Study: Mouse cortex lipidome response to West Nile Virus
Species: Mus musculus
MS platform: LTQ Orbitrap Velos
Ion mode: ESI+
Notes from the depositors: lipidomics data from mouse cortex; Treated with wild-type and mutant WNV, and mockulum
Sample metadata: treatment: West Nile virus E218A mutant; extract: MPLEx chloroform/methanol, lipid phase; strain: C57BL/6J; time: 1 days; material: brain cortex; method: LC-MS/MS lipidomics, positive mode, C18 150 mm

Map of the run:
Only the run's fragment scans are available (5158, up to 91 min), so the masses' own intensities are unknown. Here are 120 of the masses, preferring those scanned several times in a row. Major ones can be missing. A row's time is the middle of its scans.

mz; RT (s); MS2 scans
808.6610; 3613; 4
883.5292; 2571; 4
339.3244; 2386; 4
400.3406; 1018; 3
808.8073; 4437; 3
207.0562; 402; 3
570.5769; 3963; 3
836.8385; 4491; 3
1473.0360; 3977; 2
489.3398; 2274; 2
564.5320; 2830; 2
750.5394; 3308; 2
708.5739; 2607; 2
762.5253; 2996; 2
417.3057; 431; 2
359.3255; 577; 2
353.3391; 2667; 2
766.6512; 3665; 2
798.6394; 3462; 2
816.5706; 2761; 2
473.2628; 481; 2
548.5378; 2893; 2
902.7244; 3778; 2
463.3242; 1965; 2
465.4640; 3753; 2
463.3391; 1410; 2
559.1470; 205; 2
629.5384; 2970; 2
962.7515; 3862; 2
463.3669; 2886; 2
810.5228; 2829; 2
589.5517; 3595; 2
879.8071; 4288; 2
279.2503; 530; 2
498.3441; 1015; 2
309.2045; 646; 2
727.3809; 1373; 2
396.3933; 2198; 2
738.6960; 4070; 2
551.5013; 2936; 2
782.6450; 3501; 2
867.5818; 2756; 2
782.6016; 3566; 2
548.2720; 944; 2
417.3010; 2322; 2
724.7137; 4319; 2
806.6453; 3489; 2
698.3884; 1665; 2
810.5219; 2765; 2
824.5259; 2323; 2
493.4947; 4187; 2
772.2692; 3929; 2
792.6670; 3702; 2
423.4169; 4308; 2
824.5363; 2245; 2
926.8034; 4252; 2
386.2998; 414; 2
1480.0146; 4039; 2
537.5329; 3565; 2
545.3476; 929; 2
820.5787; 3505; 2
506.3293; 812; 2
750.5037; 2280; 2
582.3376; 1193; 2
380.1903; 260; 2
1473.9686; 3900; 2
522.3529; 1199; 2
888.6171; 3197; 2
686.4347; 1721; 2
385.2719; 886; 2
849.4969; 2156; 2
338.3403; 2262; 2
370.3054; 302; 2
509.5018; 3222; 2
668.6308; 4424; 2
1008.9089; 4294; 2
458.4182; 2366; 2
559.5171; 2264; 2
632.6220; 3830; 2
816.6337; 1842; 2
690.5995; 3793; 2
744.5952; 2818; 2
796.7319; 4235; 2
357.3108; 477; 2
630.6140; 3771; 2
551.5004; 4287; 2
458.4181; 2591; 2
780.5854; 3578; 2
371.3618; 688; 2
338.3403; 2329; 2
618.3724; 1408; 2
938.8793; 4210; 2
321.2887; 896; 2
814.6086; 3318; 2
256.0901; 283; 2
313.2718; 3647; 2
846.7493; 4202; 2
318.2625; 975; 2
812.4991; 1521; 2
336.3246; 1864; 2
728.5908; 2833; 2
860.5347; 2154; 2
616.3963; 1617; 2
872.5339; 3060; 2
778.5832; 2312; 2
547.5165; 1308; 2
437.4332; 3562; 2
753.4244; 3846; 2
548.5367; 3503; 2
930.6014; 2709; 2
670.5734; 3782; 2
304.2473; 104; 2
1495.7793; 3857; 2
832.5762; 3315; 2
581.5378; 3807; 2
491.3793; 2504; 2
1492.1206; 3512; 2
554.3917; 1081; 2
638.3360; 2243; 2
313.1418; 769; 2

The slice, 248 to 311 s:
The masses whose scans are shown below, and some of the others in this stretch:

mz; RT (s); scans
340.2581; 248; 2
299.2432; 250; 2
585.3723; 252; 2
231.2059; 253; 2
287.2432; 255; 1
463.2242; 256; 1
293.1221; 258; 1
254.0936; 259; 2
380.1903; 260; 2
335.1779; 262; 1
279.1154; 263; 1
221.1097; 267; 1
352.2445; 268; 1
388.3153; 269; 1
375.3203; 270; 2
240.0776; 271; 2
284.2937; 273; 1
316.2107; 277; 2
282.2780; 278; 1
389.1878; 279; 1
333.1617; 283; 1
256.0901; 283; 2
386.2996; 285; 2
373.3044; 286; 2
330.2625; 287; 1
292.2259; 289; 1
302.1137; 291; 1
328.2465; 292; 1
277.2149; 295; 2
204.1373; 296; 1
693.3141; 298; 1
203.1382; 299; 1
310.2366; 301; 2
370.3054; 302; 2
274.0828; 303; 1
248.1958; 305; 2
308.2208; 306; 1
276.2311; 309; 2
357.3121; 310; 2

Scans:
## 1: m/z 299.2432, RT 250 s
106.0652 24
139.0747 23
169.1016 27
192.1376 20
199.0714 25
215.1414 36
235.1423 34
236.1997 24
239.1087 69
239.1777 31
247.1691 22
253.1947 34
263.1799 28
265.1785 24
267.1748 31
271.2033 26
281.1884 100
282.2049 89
No confident formula. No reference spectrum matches.

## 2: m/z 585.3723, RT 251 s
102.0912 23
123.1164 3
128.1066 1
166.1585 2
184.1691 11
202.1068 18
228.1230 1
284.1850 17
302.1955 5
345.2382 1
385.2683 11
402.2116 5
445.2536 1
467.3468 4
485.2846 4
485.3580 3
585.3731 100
Ion C30H53N2O9+, likely [M+H]+ of C30H52N2O9; structure open.
Peak assignments:
- 102.0912: C5H12NO+
- 123.1164: C9H15+
- 128.1066: C7H14NO+
- 166.1585: C11H20N+
- 184.1691: C11H22NO+
- 202.1068: C9H16NO4+
- 284.1850: C15H26NO4+
- 302.1955: C15H28NO5+
- 385.2683: C20H37N2O5+
- 402.2116: C19H32NO8+
- 467.3468: C26H47N2O5+
- 485.2846: C24H41N2O8+
- 485.3580: C26H49N2O6+
- 585.3731: C30H53N2O9+ (precursor)

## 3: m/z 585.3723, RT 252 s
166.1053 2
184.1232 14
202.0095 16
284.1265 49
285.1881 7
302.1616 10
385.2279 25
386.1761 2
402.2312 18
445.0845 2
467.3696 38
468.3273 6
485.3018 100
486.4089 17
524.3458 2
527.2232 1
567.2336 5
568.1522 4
Ion formula probably C30H53N2O9+. This scan alone may not settle the call.
Peak assignments:
- 202.0095: C7H6O7+•
- 284.1265: C17H18NO3+
- 485.3018: C28H41N2O5+

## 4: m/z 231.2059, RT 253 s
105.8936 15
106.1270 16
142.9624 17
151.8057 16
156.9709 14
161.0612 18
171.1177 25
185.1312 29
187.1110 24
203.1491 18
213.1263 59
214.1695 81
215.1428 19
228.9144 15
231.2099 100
Ion formula C12H27N2O2+; adduct and structure open. This scan alone may not settle the call.

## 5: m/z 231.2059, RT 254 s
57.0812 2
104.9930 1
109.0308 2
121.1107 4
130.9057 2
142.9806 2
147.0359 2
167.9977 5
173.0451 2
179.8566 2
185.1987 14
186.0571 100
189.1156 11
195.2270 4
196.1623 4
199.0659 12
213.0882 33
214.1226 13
Ion formula C12H27N2O2+; adduct and structure open. This scan alone may not settle the call. Much of the strong signal is not assigned to this ion.

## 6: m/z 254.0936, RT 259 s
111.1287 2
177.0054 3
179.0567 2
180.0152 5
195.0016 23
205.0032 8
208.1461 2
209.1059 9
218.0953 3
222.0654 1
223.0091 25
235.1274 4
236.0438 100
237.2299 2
Ion formula C13H17ClNO2+; adduct and structure open. This scan alone may not settle the call. Much of the strong signal is not assigned to this ion.

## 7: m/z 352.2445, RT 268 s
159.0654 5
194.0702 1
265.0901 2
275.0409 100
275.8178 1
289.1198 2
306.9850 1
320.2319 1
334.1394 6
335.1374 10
Ion formula C18H35NNaO4+; adduct and structure open. Another ion of the same compound would help confirm this. Much of the strong signal is not assigned to this ion.

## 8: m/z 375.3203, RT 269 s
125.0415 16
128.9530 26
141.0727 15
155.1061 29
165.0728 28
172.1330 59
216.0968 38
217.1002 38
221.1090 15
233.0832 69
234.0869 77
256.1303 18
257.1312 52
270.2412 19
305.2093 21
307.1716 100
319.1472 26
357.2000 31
Fragments with one fitting formula: 172.1330 C9H18NO2+. No confident formula. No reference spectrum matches.

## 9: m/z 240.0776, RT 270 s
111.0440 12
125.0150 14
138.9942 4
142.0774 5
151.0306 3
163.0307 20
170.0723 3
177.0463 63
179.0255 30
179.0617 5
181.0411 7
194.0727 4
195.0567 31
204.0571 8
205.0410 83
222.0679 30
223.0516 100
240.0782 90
[M+H]+ of C12H14ClNO2, probably Hydroxynorketamine, NC1(c2ccccc2Cl)CCCC(O)C1=O. Likely class: Benzene and substituted derivatives.
Peak assignments:
- 111.0440: C6H7O2+
- 125.0150: C7H6Cl+ chlorobenzyl
- 138.9942: C7H4ClO+
- 163.0307: C10H8Cl+ (loss of C2H7NO2)
- 177.0463: C11H10Cl+ (loss of CH5NO2)
- 179.0255: C10H8ClO+ (loss of C2H7NO)
- 179.0617: C11H12Cl+ (loss of CH3NO2)
- 181.0411: C10H10ClO+ (loss of C2H5NO)
- 194.0727: C11H13ClN+ (loss of CH2O2)
- 195.0567: C11H12ClO+ (loss of CH3NO)
- 204.0571: C12H11ClN+ (loss of 2 H2O)
- 205.0410: C12H10ClO+ (loss of H2O + NH3)
- 222.0679: C12H13ClNO+ (loss of H2O)
- 223.0516: C12H12ClO2+ (loss of NH3)
- 240.0782: C12H15ClNO2+ (precursor)
Candidates for C12H14ClNO2 [M+H]+, with the chance of each:
- Hydroxynorketamine, NC1(c2ccccc2Cl)CCCC(O)C1=O (0.72)
- 2-amino-2-(2-chlorophenyl)-5-hydroxycyclohexan-1-one, NC1(c2ccccc2Cl)CCC(O)CC1=O (0.05)
- other (0.23)

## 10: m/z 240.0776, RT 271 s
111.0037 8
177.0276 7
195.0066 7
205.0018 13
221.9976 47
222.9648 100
Ion formula C12H15ClNO2+; adduct and structure open. This scan alone may not settle the call. Much of the strong signal is not assigned to this ion.

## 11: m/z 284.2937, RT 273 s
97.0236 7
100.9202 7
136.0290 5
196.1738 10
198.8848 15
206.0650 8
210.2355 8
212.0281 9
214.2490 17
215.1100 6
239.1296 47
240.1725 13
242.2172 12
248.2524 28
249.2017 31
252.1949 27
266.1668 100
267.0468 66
Ion formula probably C18H38NO+.

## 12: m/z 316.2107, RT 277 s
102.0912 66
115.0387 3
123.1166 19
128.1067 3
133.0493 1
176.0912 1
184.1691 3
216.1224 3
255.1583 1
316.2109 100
Ion C16H30NO5+, likely [M+H]+ of C16H29NO5; structure open.
Peak assignments:
- 102.0912: C5H12NO+
- 115.0387: C5H7O3+
- 123.1166: C9H15+
- 128.1067: C7H14NO+
- 184.1691: C11H22NO+
- 316.2109: C16H30NO5+ (precursor)
Candidates for C16H29NO5 [M+H]+, with the chance of each:
- COC(=O)CCC(=O)OCCN1C(C)(C)CC(O)CC1(C)C (0.11)
- CC1(C)CC(OC(=O)CCCC(=O)O)CC(C)(C)N1CCO (in silico) (0.03)
- COC(=O)CCC(=O)OC1CC(C)(C)N(CCO)C(C)(C)C1 (in silico) (0.03)
- other (0.83)

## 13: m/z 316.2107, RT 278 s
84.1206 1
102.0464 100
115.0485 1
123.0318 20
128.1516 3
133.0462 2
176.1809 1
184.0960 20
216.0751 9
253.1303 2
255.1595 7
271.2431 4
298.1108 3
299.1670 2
Ion C16H30NO5+, likely [M+H]+ of C16H29NO5; structure open. This scan alone may not settle the call.
Peak assignments:
- 102.0464: C8H6+•
- 123.0318: C6H5NO2+•
- 184.0960: C9H14NO3+
- 255.1595: C14H23O4+ (loss of C2H7NO)
Candidates for C16H29NO5 [M+H]+, with the chance of each:
- COC(=O)CCC(=O)OCCN1C(C)(C)CC(O)CC1(C)C (0.09)
- CC1(C)CC(OC(=O)CCCC(=O)O)CC(C)(C)N1CCO (in silico) (0.03)
- other (0.88)

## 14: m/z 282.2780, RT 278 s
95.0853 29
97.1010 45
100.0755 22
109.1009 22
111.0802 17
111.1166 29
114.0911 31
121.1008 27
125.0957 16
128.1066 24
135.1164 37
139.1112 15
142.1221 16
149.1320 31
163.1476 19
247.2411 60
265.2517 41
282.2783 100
Tentatively the lipid FA 18:1 amide (C18H35NO, [M+H]+).
Peak assignments:
- 95.0853: C7H11+
- 97.1010: C7H13+
- 100.0755: C5H10NO+
- 109.1009: C8H13+
- 111.0802: C7H11O+
- 111.1166: C8H15+
- 114.0911: C6H12NO+
- 121.1008: C9H13+
- 125.0957: C8H13O+
- 128.1066: C7H14NO+
- 135.1164: C10H15+
- 139.1112: C9H15O+
- 142.1221: C8H16NO+
- 149.1320: C11H17+
- 247.2411: C18H31+ (loss of H2O + NH3)
- 265.2517: C18H33O+ (loss of NH3)
- 282.2783: C18H36NO+ (precursor)

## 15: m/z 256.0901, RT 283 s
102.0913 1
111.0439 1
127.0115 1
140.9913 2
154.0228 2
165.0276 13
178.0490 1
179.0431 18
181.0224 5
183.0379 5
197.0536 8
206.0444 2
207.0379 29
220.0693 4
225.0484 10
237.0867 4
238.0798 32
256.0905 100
Losses from the precursor: H2O to 238.0798, CH5N to 225.0484, 2 H2O to 220.0693, C3H9NO2 to 165.0276. No confident formula. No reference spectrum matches.

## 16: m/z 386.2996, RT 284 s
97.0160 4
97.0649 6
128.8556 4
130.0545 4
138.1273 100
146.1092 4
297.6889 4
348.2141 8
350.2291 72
Fragments with one fitting formula: 138.1273 C9H16N+, 97.0649 C6H9O+. No confident formula. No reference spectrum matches.

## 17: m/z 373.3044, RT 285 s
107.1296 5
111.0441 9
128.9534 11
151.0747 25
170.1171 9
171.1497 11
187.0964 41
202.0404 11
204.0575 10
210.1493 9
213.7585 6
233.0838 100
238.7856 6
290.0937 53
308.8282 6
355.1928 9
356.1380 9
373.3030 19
Fragments with one fitting formula: 171.1497 C9H19N2O+, 111.0441 C6H7O2+. No confident formula. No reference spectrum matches.

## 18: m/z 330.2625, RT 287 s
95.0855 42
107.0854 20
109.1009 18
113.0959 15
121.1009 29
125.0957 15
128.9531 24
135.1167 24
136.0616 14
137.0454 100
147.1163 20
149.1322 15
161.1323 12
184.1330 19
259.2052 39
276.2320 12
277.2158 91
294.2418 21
Ion formula C18H36NO4+; adduct and structure open.
Peak assignments:
- 95.0855: C7H11+
- 107.0854: C8H11+
- 109.1009: C8H13+
- 113.0959: C7H13O+
- 121.1009: C9H13+
- 125.0957: C8H13O+
- 135.1167: C10H15+
- 147.1163: C11H15+
- 149.1322: C11H17+
- 161.1323: C12H17+
- 184.1330: C10H18NO2+
- 259.2052: C18H27O+
- 276.2320: C18H30NO+ (loss of 3 H2O)
- 277.2158: C18H29O2+ (loss of 2 H2O + NH3)
- 294.2418: C18H32NO2+ (loss of 2 H2O)

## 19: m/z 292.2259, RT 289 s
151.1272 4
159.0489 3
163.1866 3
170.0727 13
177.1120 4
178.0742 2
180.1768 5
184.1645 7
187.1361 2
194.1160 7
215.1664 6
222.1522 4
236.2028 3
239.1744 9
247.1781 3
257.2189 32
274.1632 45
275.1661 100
Ion formula probably C18H30NO2+. Much of the strong signal is not assigned to this ion.

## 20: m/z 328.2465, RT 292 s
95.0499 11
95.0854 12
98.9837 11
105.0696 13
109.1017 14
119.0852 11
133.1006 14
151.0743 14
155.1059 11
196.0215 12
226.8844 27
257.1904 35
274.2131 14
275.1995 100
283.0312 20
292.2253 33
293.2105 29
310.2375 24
Ion formula C18H34NO4+; adduct and structure open.
Peak assignments:
- 95.0499: C6H7O+
- 95.0854: C7H11+
- 105.0696: C8H9+
- 109.1017: C8H13+
- 119.0852: C9H11+
- 133.1006: C10H13+
- 151.0743: C9H11O2+
- 155.1059: C9H15O2+
- 257.1904: C18H25O+
- 275.1995: C18H27O2+ (loss of 2 H2O + NH3)
- 292.2253: C18H30NO2+ (loss of 2 H2O)
- 293.2105: C18H29O3+ (loss of H2O + NH3)
- 310.2375: C18H32NO3+ (loss of H2O)

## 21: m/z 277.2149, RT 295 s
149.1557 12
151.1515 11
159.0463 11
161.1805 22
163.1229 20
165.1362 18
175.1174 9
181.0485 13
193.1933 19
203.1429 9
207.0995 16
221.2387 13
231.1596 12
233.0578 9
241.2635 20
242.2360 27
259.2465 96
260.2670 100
Ion formula C18H29O2+; adduct and structure open. This scan alone may not settle the call. Much of the strong signal is not assigned to this ion.

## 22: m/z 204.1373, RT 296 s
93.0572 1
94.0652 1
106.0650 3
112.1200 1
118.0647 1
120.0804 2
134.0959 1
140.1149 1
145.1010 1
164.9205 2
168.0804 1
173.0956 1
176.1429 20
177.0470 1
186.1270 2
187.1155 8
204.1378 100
Ion formula C13H18NO+; adduct and structure open.
Peak assignments:
- 94.0652: C6H8N+
- 106.0650: C7H8N+ (loss of C6H10O)
- 118.0647: C8H8N+ (loss of C5H10O)
- 120.0804: C8H10N+ (loss of C5H8O)
- 134.0959: C9H12N+ (loss of C4H6O)
- 145.1010: C11H13+ (loss of C2H5NO)
- 173.0956: C12H13O+ (loss of CH5N)
- 176.1429: C12H18N+ (loss of CO)
- 186.1270: C13H16N+ (loss of H2O)
- 204.1378: C13H18NO+ (precursor)

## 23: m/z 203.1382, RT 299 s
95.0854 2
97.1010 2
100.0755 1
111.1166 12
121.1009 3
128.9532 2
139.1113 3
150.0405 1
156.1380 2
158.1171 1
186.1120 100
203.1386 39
Ion formula probably C9H19N2O3+.
Peak assignments:
- 111.1166: C8H15+ (loss of CH4N2O3)
- 186.1120: C9H16NO3+ (loss of NH3)
- 203.1386: C9H19N2O3+ (precursor)

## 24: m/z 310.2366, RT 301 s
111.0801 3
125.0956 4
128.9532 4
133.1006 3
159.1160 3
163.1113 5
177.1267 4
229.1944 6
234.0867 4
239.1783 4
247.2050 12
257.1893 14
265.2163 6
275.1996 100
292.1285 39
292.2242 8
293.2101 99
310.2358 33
Ion C18H32NO3+, likely [M+NH4]+ of C18H28O3; structure open.
Peak assignments:
- 163.1113: C11H15O+
- 177.1267: C12H17O+
- 229.1944: C17H25+
- 239.1783: C18H23+
- 247.2050: C17H27O+ (loss of CH5NO2)
- 257.1893: C18H25O+ (loss of 2 H2O + NH3)
- 265.2163: C17H29O2+ (loss of CH3NO)
- 275.1996: C18H27O2+ (loss of H2O + NH3)
- 293.2101: C18H29O3+ (loss of NH3)
- 310.2358: C18H32NO3+ (precursor)
Candidates for C18H28O3 [M+NH4]+, with the chance of each:
- FA 18:4+1O, CCC=CCC1C(=O)C=CC1CCCCCCCC(=O)O (0.10)
- 12,13(S)-EOTrE, CCC=CCC1OC1=CC=CCCCCCCCC(=O)O (0.04)
- other (0.86)

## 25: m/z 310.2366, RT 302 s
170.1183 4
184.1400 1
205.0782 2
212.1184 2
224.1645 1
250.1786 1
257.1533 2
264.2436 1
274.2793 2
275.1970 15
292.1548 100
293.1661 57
Ion formula C18H32NO3+; adduct and structure open. This scan alone may not settle the call. Much of the strong signal is not assigned to this ion.

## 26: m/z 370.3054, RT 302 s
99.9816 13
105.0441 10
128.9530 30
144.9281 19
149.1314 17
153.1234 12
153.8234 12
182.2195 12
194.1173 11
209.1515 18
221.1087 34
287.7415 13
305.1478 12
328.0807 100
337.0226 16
Fragments with one fitting formula: 149.1314 C11H17+, 105.0441 C6H5N2+. No confident formula. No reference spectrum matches.

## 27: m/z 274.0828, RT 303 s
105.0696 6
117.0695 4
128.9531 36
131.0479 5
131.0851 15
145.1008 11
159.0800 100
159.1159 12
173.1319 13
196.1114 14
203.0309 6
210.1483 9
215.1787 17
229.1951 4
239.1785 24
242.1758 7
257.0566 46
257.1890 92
Losses from the precursor: NH3 to 257.0566. Fragments with one fitting formula: 131.0851 C10H11+, 105.0696 C8H9+. No confident formula. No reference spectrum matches.

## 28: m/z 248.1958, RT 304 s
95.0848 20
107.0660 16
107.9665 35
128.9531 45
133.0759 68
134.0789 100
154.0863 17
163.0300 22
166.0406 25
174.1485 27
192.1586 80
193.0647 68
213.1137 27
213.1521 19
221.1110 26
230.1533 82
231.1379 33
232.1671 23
Fragments with one fitting formula: 95.0848 C7H11+. No confident formula. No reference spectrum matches.

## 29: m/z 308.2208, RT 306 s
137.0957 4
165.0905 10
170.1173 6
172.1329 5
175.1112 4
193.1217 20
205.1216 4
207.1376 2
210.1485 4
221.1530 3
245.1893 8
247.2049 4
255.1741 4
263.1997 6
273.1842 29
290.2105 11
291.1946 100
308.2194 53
Ion formula C18H30NO3+; adduct and structure open.
Peak assignments:
- 165.0905: C10H13O2+
- 170.1173: C9H16NO2+
- 172.1329: C9H18NO2+
- 193.1217: C12H17O2+
- 245.1893: C17H25O+ (loss of CH5NO2)
- 247.2049: C17H27O+ (loss of CH3NO2)
- 263.1997: C17H27O2+ (loss of CH3NO)
- 273.1842: C18H25O2+ (loss of H2O + NH3)
- 290.2105: C18H28NO2+ (loss of H2O)
- 291.1946: C18H27O3+ (loss of NH3)
- 308.2194: C18H30NO3+ (precursor)

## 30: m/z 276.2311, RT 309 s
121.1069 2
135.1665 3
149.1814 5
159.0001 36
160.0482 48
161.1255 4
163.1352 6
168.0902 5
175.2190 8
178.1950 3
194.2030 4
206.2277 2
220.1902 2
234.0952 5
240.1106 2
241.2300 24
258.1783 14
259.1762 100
Ion formula C18H30NO+; adduct and structure open. This scan alone may not settle the call. Much of the strong signal is not assigned to this ion.

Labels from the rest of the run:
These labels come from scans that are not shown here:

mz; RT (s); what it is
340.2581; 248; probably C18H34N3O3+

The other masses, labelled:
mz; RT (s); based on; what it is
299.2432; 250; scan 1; not assigned
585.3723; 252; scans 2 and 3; probably C30H52N2O9 [M+H]+
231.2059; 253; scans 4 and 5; probably C12H27N2O2+
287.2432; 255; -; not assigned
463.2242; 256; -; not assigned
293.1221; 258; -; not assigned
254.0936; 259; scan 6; probably C13H17ClNO2+ (the spectrum may be mixed)
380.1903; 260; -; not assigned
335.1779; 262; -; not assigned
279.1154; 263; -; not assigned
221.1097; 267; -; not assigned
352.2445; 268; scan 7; probably C18H35NNaO4+ (the spectrum may be mixed)
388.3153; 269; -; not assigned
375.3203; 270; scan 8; not assigned
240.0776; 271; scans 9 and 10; likely Hydroxynorketamine, C12H14ClNO2 [M+H]+
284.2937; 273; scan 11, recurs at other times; tentatively C18H38NO+ (perhaps background, or a peak's tail)
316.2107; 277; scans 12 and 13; probably C16H29NO5 [M+H]+
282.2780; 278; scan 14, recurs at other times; tentatively FA 18:1 amide, C18H35NO [M+H]+, usually a lab contaminant (perhaps background, or a peak's tail)
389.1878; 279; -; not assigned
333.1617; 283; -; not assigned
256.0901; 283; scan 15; not assigned
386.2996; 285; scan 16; not assigned
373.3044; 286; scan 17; not assigned
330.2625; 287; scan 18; C18H36NO4+
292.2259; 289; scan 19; tentatively C18H30NO2+ (the spectrum may be mixed)
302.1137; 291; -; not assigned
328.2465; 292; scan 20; C18H34NO4+
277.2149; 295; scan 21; probably C18H29O2+ (the spectrum may be mixed)
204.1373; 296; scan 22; C13H18NO+
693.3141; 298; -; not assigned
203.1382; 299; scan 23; tentatively C9H19N2O3+
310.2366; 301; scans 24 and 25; probably C18H28O3 [M+NH4]+
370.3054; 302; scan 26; not assigned
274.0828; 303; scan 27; not assigned
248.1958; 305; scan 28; not assigned
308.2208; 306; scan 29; C18H30NO3+
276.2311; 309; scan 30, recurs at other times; probably C18H30NO+ (the spectrum may be mixed) (perhaps background, or a peak's tail)
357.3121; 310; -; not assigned